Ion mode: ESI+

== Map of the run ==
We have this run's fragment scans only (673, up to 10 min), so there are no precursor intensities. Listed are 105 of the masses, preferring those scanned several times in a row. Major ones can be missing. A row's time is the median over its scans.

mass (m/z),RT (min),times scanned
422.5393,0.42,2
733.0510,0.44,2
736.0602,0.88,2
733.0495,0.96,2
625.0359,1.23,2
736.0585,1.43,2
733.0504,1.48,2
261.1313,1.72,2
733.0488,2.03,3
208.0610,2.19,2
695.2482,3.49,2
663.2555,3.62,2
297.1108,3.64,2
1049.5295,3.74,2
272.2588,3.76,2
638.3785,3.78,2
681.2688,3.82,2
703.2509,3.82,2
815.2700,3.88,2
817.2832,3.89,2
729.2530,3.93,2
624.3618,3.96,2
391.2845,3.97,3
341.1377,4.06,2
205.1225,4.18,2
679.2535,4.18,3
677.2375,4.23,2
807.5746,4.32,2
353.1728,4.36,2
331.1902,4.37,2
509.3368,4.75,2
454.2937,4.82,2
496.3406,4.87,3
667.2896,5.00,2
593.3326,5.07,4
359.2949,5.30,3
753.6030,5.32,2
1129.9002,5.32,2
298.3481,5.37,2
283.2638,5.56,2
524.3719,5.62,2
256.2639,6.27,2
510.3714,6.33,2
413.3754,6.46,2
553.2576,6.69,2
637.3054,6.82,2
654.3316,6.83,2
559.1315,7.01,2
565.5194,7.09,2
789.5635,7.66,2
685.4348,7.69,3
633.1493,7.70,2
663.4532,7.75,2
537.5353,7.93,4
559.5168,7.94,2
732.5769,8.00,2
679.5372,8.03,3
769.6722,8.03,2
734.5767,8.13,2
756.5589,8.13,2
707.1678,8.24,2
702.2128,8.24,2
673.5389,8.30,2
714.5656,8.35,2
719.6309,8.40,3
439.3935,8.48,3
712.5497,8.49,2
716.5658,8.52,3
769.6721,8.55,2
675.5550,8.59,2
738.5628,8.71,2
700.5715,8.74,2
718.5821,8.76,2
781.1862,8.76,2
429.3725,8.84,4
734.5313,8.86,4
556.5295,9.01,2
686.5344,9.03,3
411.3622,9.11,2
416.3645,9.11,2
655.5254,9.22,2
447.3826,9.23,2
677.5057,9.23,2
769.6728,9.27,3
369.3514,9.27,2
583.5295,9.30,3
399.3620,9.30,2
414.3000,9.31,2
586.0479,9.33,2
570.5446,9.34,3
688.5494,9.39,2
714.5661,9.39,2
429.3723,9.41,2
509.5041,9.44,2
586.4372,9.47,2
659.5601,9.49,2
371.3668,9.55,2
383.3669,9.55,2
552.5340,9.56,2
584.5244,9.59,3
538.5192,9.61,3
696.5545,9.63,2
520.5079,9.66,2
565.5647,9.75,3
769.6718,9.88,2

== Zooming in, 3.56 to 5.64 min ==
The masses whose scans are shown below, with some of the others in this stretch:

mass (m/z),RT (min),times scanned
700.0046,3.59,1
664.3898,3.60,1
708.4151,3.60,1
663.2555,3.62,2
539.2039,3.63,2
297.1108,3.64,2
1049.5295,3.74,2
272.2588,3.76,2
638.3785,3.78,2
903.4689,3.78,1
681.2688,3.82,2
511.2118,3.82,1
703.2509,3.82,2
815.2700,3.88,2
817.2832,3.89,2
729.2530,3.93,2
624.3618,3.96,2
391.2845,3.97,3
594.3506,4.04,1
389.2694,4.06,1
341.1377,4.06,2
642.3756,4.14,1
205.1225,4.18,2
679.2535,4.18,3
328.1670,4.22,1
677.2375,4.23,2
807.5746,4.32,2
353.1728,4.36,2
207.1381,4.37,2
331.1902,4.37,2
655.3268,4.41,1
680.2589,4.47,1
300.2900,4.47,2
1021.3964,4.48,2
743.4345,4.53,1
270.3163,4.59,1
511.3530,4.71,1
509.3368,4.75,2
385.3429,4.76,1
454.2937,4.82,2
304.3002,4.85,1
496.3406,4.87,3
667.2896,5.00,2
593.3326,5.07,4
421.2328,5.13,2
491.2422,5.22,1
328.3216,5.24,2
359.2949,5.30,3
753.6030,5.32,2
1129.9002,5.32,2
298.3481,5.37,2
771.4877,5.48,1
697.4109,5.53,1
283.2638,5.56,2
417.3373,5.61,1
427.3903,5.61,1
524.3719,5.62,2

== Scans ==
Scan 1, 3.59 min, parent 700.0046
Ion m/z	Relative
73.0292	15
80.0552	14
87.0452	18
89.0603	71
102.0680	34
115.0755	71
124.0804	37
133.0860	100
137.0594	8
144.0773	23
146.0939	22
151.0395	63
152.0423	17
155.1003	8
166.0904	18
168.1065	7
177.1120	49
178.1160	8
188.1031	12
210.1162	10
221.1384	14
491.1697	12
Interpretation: Assigned ions: 177.1120 C8H17O4+, 133.0860 C6H13O3+, 115.0755 C6H11O2+, 89.0603 C4H9O2+. Best formula C19H21BrF3N3O17 as [M+H]+; not identified further.

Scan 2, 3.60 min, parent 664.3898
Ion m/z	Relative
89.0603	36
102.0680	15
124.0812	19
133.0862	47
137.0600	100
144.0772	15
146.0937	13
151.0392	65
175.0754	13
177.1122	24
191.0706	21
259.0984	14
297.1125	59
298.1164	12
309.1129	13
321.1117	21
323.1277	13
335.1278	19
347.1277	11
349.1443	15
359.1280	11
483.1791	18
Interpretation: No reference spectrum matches. No confident formula. By mass alone: 133.0862 C6H13O3+, 89.0603 C4H9O2+.

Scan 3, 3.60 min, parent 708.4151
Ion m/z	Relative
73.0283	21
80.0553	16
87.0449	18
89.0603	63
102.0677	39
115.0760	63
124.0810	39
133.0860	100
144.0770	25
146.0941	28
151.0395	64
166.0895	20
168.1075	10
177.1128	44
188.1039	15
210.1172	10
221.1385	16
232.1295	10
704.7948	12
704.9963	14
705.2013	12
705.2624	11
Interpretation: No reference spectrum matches. No confident formula. By mass alone: 115.0760 C6H11O2+, 89.0603 C4H9O2+, 87.0449 C4H7O2+, 73.0283 C3H5O2+.

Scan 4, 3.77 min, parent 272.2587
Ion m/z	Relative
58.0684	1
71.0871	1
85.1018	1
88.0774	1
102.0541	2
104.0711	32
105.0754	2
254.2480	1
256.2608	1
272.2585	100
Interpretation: Fragments: 104.0711 C4H10NO2+, 102.0541 C4H8NO2+. Likely 2-(Dodecyldimethylammonio)acetate, CCCCCCCCCCCC[N+](C)(C)CC(=O)[O-] or a close isomer (C16H33NO2, [M+H]+). Estimated probability 0.79. Likely class: Carboxylic acids and derivatives.

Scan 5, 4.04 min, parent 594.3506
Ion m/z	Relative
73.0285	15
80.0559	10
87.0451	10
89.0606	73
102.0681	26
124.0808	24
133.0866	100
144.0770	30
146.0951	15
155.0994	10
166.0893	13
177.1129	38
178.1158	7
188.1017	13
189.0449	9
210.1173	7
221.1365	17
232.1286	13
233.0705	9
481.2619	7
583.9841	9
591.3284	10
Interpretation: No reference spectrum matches. No confident formula. By mass alone: 133.0866 C6H13O3+, 89.0606 C4H9O2+, 87.0451 C4H7O2+, 73.0285 C3H5O2+.

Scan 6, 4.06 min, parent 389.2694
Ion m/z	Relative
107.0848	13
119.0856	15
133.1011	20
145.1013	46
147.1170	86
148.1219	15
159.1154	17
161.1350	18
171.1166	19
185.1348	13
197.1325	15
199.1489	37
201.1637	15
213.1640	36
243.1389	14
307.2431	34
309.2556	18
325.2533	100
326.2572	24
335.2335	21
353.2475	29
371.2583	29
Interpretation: Composition C24H37O4+; not identified further. Estimated probability 1.00. Likely class: Steroids and steroid derivatives.

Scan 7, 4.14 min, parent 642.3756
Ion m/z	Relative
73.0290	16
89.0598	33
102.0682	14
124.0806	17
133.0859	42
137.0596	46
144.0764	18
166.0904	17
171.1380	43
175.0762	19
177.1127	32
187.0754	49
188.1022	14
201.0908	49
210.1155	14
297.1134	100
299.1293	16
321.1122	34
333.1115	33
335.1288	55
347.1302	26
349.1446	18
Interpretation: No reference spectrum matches. No confident formula. By mass alone: 144.0764 C5H10N3O2+, 89.0598 C4H9O2+, 73.0290 C3H5O2+.

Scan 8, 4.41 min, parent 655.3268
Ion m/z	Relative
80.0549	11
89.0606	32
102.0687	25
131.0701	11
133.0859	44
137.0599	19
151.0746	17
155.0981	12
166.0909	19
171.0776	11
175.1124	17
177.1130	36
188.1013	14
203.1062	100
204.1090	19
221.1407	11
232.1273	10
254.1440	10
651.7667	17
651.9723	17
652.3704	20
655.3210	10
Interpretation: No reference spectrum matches. No confident formula. By mass alone: 89.0606 C4H9O2+.

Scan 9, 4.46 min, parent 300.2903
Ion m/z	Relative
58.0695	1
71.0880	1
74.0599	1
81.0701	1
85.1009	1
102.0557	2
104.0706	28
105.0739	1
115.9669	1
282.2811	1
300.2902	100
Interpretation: Composition C18H38NO2+; not identified further. Estimated probability 1.00. Likely class: Carboxylic acids and derivatives.

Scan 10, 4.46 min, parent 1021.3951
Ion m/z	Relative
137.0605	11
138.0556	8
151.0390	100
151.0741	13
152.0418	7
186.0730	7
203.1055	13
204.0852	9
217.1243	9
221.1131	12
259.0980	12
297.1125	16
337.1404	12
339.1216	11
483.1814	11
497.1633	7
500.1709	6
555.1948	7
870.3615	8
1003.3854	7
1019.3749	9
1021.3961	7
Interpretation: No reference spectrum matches. No confident formula. By mass alone: 138.0556 C7H8NO2+, 137.0605 C8H9O2+.

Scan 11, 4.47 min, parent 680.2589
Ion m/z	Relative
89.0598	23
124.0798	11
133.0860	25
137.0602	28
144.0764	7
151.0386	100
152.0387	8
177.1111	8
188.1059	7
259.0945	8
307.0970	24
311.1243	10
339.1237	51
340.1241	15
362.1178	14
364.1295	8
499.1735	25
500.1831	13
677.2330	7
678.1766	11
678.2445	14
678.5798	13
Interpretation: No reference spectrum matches. No confident formula. By mass alone: 144.0764 C5H10N3O2+, 89.0598 C4H9O2+.

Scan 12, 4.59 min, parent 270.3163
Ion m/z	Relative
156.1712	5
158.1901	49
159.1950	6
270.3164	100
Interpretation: [M]+ of C18H40N, probably Dimethyldioctylammonium, CCCCCCCC[N+](C)(C)CCCCCCCC. Estimated probability 0.83. Likely class: Organonitrogen compounds.
Candidates for C18H40N [M]+, with the chance of each:
Dimethyldioctylammonium, CCCCCCCC[N+](C)(C)CCCCCCCC (83%)
none of these (17%)

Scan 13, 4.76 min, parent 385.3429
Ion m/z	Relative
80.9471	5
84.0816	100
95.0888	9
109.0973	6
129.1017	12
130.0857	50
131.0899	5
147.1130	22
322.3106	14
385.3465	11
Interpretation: Peaks explained: 322.3106 C21H40NO+, 147.1130 C6H15N2O2+, 130.0857 C6H12NO2+, 84.0816 C5H10N+. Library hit: Lys-C16:0; C22H44N2O3; [M+H]+; CCCCCCCCCCCCCCCC(=O)NC(CCCCN)C(=O)O. Chain isomers are possible. Class: Organic acids and derivatives > Carboxylic acids and derivatives.

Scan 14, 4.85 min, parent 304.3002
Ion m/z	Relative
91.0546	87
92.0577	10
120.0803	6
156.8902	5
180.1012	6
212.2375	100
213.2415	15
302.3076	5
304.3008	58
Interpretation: Peaks explained: 212.2375 C14H30N+, 120.0803 C8H10N+, 91.0546 C7H7+. [M]+ of C21H38N: Benzododecinium, CCCCCCCCCCCC[N+](C)(C)Cc1ccccc1, or an isomer much like it. Estimated probability 0.96. Likely class: Benzene and substituted derivatives.

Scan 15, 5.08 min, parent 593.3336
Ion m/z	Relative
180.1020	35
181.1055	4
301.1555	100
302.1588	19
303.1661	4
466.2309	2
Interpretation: Fragments: 303.1661 C12H23N4O5+, 301.1555 C17H21N2O3+, 180.1020 C10H14NO2+. Composition C33H45N4O6+; not identified further. Estimated probability 1.00. Likely class: Tetrapyrroles and derivatives.

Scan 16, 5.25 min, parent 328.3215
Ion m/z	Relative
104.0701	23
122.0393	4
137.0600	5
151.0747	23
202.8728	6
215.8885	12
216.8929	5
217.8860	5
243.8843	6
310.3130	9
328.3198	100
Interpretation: Composition C20H42NO2+; not identified further.

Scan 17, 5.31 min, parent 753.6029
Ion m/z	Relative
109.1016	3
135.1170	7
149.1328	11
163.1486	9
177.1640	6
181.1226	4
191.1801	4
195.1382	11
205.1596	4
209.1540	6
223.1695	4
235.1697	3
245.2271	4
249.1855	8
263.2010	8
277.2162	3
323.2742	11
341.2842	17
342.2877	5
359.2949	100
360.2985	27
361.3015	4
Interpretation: Composition C48H81O6+; not identified further. Estimated probability 1.00. Likely class: Steroids and steroid derivatives.

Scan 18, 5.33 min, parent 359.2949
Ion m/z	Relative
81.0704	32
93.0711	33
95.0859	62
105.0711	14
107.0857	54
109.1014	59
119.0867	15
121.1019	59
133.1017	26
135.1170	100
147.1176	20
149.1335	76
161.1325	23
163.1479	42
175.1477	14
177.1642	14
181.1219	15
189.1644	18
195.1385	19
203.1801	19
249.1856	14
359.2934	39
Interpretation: Composition C24H39O2+; not identified further. Estimated probability 1.00. Likely class: Steroids and steroid derivatives.

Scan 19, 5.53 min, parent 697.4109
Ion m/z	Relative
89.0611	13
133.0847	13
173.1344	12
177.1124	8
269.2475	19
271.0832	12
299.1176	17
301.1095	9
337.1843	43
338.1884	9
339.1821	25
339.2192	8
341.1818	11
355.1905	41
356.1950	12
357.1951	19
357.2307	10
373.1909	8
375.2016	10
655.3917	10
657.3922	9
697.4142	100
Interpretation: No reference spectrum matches. No confident formula.

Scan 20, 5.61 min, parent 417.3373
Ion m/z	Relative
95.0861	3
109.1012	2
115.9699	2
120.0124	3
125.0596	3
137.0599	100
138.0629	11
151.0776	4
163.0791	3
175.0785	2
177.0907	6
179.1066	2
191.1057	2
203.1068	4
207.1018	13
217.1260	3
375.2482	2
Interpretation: Fragments: 207.1018 C12H15O3+, 137.0599 C8H9O2+. Composition C27H45O3+; not identified further. Estimated probability 0.99.

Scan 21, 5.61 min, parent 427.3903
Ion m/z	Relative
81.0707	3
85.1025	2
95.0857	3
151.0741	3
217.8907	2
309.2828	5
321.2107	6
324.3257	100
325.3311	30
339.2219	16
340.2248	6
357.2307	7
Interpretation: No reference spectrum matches. Candidate ion formulas, none certain: C25H51N2O3+, score 0.28.

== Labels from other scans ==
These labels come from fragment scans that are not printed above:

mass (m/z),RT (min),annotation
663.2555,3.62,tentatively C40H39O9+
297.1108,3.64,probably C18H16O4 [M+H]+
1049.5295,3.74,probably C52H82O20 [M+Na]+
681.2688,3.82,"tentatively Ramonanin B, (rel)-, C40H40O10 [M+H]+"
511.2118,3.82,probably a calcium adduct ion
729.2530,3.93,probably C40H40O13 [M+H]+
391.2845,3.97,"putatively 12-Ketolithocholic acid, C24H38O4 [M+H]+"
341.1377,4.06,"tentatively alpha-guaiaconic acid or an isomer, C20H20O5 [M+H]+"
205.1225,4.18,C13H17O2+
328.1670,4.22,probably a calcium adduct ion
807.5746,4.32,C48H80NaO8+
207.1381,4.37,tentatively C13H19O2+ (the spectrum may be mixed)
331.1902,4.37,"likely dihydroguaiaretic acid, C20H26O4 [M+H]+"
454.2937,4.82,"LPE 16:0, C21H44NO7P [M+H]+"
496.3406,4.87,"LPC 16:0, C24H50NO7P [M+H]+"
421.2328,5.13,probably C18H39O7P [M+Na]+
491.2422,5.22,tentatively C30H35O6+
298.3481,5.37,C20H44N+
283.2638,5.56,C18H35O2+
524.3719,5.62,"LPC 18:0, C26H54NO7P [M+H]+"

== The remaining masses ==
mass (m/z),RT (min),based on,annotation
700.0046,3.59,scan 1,probably C19H21BrF3N3O17 [M+H]+
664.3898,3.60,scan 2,unknown
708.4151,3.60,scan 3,unknown
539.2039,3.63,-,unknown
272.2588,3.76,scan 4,"likely 2-(Dodecyldimethylammonio)acetate or an isomer, C16H33NO2 [M+H]+, usually a lab contaminant"
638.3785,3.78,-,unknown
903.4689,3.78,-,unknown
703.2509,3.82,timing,"probably [M+Na]+ of the molecule that gives 681.2688 (tentatively Ramonanin B, (rel)-)"
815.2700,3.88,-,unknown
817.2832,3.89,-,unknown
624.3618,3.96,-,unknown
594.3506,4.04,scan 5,unknown
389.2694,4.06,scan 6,C24H37O4+
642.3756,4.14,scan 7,unknown
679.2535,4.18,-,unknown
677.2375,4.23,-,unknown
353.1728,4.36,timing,probably [M+Na]+ of the molecule that gives 331.1902 (likely dihydroguaiaretic acid)
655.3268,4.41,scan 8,unknown
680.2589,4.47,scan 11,unknown
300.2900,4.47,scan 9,C18H38NO2+
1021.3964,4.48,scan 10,unknown
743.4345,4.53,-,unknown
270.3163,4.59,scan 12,"likely Dimethyldioctylammonium, C18H40N [M]+, usually a lab contaminant"
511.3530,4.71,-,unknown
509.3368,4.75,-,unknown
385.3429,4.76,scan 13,"putatively Lys-C16:0 or an isomer, C22H44N2O3 [M+H]+"
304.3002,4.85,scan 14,"Benzododecinium or an isomer, C21H38N [M]+, usually a lab contaminant"
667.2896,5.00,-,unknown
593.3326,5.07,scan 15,C33H45N4O6+
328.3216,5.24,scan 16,probably C20H42NO2+
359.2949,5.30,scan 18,C24H39O2+
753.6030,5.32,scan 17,C48H81O6+
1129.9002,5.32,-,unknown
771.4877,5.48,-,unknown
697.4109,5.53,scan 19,unknown
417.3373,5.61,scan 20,C27H45O3+
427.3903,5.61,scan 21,unknown

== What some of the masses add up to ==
- At 3.82 min, 2 masses probably come from one molecule, tentatively Ramonanin B, (rel)- (C40H40O10): 681.2688 [M+H]+ and 703.2509 [M+Na]+.
- At 4.37 min, 2 masses probably come from one molecule, likely dihydroguaiaretic acid (C20H26O4): 331.1902 [M+H]+ and 353.1728 [M+Na]+.